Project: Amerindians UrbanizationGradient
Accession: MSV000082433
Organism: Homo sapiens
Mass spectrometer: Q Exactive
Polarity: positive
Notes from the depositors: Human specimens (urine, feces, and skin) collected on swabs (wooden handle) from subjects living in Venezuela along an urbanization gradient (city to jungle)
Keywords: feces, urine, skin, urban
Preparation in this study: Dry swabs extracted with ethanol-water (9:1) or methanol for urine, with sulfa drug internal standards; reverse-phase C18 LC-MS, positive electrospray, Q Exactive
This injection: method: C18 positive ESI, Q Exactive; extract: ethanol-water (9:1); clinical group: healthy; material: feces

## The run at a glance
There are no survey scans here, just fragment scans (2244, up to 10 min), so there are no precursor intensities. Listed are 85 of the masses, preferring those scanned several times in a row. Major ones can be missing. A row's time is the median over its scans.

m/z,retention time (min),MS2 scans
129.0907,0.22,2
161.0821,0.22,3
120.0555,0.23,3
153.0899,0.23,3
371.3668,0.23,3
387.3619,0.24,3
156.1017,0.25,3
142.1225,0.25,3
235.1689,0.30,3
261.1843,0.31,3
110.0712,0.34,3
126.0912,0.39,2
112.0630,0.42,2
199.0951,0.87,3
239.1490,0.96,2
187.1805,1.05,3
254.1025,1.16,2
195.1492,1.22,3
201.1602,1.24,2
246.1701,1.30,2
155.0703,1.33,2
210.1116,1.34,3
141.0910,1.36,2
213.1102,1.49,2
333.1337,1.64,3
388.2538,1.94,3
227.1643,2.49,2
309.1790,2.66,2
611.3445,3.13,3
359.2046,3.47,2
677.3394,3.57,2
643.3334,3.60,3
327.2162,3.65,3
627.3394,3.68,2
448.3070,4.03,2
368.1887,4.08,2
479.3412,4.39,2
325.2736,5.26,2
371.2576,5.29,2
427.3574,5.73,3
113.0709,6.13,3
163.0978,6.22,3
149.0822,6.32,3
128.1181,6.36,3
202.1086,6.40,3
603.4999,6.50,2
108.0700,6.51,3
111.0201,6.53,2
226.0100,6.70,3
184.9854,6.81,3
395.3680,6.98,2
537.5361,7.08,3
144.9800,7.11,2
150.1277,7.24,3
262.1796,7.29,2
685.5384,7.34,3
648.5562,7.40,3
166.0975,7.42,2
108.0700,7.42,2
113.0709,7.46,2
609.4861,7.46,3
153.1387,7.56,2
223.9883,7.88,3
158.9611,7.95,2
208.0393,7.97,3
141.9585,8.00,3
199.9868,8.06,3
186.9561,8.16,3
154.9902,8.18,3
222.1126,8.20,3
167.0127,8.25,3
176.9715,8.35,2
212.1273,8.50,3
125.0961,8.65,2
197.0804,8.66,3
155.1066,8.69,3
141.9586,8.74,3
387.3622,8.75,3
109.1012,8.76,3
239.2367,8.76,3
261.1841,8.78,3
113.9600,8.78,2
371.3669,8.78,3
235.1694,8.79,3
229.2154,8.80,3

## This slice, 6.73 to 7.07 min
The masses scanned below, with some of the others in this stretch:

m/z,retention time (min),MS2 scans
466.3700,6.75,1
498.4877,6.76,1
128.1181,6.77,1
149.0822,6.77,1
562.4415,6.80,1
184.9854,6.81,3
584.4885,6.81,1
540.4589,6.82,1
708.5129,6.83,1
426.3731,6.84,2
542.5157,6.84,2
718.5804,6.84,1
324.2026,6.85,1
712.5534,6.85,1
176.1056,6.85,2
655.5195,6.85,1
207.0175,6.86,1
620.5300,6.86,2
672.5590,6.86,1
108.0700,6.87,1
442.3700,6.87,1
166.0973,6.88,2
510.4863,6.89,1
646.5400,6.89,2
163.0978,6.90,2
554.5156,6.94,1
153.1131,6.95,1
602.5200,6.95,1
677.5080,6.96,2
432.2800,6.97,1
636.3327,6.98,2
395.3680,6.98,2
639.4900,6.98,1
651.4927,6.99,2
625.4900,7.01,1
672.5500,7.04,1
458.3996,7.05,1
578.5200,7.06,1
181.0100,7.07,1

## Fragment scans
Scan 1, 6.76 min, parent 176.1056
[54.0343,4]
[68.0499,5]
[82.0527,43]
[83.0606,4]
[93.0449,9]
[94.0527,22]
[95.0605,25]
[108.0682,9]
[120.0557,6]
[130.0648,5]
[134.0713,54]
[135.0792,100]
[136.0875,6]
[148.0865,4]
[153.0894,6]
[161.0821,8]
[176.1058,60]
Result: Best ion formula, uncertain: C9H15NNaO+. Another ion of the same compound would help confirm this. Estimated probability 0.79.

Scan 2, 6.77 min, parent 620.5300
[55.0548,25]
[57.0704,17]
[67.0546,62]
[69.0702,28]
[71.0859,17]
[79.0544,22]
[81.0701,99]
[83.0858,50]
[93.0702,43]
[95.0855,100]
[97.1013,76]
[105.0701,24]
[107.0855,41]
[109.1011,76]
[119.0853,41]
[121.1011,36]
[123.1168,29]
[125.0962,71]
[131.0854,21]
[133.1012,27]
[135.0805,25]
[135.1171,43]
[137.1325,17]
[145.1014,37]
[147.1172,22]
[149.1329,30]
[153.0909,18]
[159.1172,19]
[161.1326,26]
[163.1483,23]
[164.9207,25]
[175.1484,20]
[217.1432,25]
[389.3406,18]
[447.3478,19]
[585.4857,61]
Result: Fragment formulas: 125.0962 C8H13O+, 109.1011 C8H13+, 97.1013 C7H13+, 95.0855 C7H11+, 81.0701 C6H9+, 67.0546 C5H7+. Best ion formula, uncertain: C38H70NO5+. Estimated probability 0.53.

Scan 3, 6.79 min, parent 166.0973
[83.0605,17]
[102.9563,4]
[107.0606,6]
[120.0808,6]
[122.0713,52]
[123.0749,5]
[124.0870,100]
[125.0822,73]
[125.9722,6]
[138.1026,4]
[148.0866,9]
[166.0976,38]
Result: Likely formula C8H11N3O ([M+H]+, ion C8H12N3O+). Estimated probability 0.88.
Possible structures for C8H11N3O [M+H]+ (probability): N-[(2-methylpyrimidin-4-yl)methyl]acetamide, CC(=O)NCc1ccnc(C)n1 (5%); CC(=O)Cc1cnc(C)nc1N (in silico) (5%); Cc1ncc(CCC=O)c(N)n1 (in silico) (3%); something else (87%)

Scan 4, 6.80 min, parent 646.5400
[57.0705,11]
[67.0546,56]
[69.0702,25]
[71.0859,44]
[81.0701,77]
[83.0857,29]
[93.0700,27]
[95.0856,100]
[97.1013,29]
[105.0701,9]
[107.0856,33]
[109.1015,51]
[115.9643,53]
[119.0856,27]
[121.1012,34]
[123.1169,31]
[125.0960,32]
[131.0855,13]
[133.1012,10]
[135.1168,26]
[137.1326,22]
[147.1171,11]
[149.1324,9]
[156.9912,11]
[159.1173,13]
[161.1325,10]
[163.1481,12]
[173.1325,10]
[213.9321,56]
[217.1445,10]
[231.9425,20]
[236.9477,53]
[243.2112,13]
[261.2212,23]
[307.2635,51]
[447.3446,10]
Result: Fragments: 109.1015 C8H13+, 95.0856 C7H11+, 81.0701 C6H9+, 67.0546 C5H7+. Best ion formula, uncertain: C40H72NO5+.

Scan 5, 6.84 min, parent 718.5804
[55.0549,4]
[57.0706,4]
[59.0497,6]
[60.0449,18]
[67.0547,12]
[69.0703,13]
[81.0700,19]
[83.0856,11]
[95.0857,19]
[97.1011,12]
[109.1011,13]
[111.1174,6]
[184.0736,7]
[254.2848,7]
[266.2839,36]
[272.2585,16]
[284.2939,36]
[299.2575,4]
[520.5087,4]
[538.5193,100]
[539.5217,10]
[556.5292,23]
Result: A weak lead: HexCer 34:0;O3, C40H79NO9, [M+H]+. Estimated probability 0.57.

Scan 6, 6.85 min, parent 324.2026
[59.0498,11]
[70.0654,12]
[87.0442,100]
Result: Fragments: 87.0442 C4H7O2+, 59.0498 C3H7O+. Likely formula C14H26O7 ([M+NH4]+, ion C14H30NO7+). Estimated probability 0.73.

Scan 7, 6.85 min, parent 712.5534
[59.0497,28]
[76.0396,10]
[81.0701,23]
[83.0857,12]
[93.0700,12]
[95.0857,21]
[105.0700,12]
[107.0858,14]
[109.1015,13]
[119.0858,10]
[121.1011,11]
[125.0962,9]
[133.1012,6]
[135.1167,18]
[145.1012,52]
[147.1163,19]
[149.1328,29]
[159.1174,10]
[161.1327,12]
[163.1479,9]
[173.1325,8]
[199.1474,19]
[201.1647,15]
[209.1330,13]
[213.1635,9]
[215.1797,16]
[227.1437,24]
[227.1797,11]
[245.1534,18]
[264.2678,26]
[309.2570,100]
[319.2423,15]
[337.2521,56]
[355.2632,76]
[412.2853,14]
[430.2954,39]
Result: Likely formula C44H73NO6 ([M+H]+, ion C44H74NO6+). Estimated probability 0.94.
Possible structures for C44H73NO6 [M+H]+ (probability): CCCCCCCCC=CCCCCCCCC(=O)OC1CCC2(C)C(CCC3C2CC(=O)C2(C)C(C(C)CCC(=O)NCC(=O)O)CCC32)C1 (in silico) (19%); something else (81%)

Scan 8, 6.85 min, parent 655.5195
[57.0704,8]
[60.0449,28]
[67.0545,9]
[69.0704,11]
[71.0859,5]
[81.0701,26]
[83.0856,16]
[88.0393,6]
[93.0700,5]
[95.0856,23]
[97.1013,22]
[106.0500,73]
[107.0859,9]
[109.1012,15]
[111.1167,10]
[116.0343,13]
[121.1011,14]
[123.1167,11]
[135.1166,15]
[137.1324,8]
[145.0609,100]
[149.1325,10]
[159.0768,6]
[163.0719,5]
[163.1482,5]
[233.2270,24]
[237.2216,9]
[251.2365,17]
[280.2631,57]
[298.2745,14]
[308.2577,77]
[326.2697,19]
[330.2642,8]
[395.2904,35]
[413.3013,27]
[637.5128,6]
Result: Likely formula C37H70N2O7 ([M+H]+, ion C37H71N2O7+). Estimated probability 1.00.

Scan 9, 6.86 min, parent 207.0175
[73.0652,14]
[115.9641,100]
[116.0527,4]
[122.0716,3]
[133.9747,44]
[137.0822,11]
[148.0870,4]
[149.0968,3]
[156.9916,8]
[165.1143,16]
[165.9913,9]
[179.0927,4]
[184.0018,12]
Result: Likely inorganic or metal-containing ion. This scan alone may not settle the call. Estimated probability 0.78.

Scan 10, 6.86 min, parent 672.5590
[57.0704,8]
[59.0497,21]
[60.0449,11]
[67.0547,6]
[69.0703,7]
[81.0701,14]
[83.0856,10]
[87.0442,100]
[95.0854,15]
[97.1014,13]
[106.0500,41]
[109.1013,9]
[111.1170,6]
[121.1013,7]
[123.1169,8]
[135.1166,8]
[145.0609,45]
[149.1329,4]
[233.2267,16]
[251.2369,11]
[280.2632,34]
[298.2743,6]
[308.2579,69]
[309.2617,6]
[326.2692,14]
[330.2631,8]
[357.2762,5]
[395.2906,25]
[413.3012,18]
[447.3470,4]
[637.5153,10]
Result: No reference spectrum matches. No confident formula. Fragments with one fitting formula: 106.0500 C3H8NO3+, 95.0854 C7H11+, 87.0442 C4H7O2+, 81.0701 C6H9+, 59.0497 C3H7O+.

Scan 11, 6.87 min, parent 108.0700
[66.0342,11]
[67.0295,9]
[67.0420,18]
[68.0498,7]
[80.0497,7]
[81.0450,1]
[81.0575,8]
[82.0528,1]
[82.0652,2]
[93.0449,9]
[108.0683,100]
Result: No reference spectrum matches. No confident formula. Fragments with one fitting formula: 93.0449 C5H5N2+, 80.0497 C5H6N+, 68.0498 C4H6N+, 67.0295 C3H3N2+, 66.0342 C4H4N+.

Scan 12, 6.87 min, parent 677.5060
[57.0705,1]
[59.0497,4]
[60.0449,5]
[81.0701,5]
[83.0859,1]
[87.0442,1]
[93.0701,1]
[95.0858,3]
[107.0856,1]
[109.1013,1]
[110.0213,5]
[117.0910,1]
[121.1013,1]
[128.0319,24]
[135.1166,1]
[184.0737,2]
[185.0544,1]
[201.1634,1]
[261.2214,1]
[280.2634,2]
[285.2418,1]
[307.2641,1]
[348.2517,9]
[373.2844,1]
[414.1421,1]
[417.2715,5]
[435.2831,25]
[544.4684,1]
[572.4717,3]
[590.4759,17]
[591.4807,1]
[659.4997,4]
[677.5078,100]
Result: Likely formula C37H70N2O7 ([M+Na]+, ion C37H70N2NaO7+). Estimated probability 0.97.
Possible structures for C37H70N2O7 [M+Na]+ (probability): CC(C)CCCCCCCCCCCC(=O)OC(CCCCCCCCCCCC(C)C)CC(=O)NCC(=O)NC(CO)C(=O)O (44%); NAGlySer 15:0/17:0, CCCCCCCCCCCCCCC(=O)OC(CCCCCCCC)CCCCCCCC(=O)NCC(=O)NC(CO)C(=O)O (16%); CCCC(C)CCCCCCCCCC(CC(=O)NCC(=O)NC(CO)C(=O)O)OC(=O)CCCCCCCCCCCC(C)C (5%); something else (35%)

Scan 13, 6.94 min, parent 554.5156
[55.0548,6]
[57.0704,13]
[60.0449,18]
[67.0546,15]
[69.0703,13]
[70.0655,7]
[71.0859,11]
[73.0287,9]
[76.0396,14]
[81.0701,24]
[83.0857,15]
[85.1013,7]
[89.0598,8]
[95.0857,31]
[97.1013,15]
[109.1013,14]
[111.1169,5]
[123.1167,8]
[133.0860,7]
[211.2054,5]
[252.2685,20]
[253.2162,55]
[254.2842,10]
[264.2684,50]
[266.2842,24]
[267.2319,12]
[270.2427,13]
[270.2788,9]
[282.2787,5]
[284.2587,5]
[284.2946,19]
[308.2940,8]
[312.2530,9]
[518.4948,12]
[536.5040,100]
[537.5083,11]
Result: Best ion formula, uncertain: C34H68NO4+. This scan alone may not settle the call. Estimated probability 0.70.

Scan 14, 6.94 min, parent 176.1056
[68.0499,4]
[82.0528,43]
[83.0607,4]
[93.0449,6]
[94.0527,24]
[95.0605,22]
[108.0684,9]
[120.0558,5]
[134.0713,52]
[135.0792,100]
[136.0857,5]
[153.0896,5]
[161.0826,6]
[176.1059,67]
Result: Best ion formula, uncertain: C9H15NNaO+. Another ion of the same compound would help confirm this. Estimated probability 0.76.

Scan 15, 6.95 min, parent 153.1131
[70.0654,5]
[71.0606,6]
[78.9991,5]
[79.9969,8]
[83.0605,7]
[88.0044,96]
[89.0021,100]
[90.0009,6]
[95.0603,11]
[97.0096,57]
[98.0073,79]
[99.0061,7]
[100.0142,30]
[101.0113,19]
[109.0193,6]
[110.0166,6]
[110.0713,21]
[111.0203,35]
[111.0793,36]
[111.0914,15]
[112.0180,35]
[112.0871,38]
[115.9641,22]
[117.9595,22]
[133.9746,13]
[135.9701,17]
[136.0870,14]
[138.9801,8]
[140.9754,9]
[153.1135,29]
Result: Best ion formula, uncertain: C7H13N4+. Some main peaks are unassigned, so the spectrum may be mixed.

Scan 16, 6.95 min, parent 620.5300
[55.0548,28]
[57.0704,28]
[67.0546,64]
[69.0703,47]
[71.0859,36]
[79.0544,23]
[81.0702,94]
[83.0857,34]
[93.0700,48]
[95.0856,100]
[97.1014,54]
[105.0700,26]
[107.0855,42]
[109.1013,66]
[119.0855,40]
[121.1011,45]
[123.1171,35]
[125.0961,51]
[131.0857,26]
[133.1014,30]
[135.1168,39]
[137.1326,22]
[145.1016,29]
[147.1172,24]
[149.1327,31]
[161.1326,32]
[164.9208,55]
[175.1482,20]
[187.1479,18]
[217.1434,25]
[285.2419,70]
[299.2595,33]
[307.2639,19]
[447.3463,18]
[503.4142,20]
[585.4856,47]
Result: Best ion formula, uncertain: C38H70NO5+. Estimated probability 0.53.

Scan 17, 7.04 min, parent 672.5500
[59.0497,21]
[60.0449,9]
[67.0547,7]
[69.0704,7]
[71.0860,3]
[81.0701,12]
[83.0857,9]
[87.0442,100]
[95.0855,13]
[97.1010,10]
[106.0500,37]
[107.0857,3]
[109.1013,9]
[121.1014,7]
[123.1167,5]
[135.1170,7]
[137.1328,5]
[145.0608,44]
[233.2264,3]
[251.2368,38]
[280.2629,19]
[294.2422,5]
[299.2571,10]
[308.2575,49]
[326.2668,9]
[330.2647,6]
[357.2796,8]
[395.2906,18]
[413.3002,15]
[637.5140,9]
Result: Comes out with scan 12, and together they fit one molecule, C37H70N2O7, as [M+Na]+ there and [M+NH4]+ here. [M+NH4]+ of C37H70N2O7; a weak lead is CC(C)CCCCCCCCCCCC(=O)OC(CCCCCCCCCCCC(C)C)CC(=O)NCC(=O)NC(CO)C(=O)O or something close to it. Estimated probability 0.52.
Possible structures for C37H70N2O7 [M+NH4]+ (probability): CC(C)CCCCCCCCCCCC(=O)OC(CCCCCCCCCCCC(C)C)CC(=O)NCC(=O)NC(CO)C(=O)O (20%); something else (80%)

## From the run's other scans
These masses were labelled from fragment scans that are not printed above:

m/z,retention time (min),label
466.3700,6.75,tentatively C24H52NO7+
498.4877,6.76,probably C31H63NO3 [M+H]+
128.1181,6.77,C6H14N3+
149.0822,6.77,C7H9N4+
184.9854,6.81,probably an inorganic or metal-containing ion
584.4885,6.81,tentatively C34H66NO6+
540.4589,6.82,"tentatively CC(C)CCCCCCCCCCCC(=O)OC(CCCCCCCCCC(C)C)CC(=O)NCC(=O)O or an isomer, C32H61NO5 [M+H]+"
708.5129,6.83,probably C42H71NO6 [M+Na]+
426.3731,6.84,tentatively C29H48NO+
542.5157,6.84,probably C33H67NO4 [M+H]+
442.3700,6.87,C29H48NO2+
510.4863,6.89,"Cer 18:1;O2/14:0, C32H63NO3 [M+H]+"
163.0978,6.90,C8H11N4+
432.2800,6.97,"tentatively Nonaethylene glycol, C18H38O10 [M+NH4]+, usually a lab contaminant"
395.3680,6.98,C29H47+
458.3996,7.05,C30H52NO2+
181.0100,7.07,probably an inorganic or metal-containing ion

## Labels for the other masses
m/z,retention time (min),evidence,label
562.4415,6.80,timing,probably [M+Na]+ of the molecule that gives 540.4589 (C32H61NO5)
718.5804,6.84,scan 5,"tentatively HexCer 34:0;O3, C40H79NO9 [M+H]+"
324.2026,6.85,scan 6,probably C14H26O7 [M+NH4]+
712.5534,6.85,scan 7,probably C44H73NO6 [M+H]+
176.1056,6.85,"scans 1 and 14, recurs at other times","tentatively C9H15NNaO+ (perhaps background, or a peak's tail)"
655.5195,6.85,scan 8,probably C37H70N2O7 [M+H]+
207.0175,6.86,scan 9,probably an inorganic or metal-containing ion
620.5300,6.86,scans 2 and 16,tentatively C38H70NO5+
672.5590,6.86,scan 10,unknown
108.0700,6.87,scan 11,unknown
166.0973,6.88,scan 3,probably C8H11N3O [M+H]+
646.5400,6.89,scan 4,tentatively C40H72NO5+
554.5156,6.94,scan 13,tentatively C34H68NO4+
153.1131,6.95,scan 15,tentatively C7H13N4+ (the spectrum may be mixed)
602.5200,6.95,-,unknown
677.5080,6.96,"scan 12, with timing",probably [M+Na]+ of the molecule that gives 672.5500 (C37H70N2O7)
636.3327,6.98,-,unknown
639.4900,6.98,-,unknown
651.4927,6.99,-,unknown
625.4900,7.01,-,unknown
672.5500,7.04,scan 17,"tentatively CC(C)CCCCCCCCCCCC(=O)OC(CCCCCCCCCCCC(C)C)CC(=O)NCC(=O)NC(CO)C(=O)O or an isomer, C37H70N2O7 [M+NH4]+"
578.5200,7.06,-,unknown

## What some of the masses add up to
- At 6.82 min, 2 masses probably come from one molecule, tentatively CC(C)CCCCCCCCCCCC(=O)OC(CCCCCCCCCC(C)C)CC(=O)NCC(=O)O or an isomer (C32H61NO5): 540.4589 [M+H]+ and 562.4415 [M+Na]+.
- At 7.04 min, 2 masses probably come from one molecule, tentatively CC(C)CCCCCCCCCCCC(=O)OC(CCCCCCCCCCCC(C)C)CC(=O)NCC(=O)NC(CO)C(=O)O or an isomer (C37H70N2O7): 672.5500 [M+NH4]+ and 677.5080 [M+Na]+.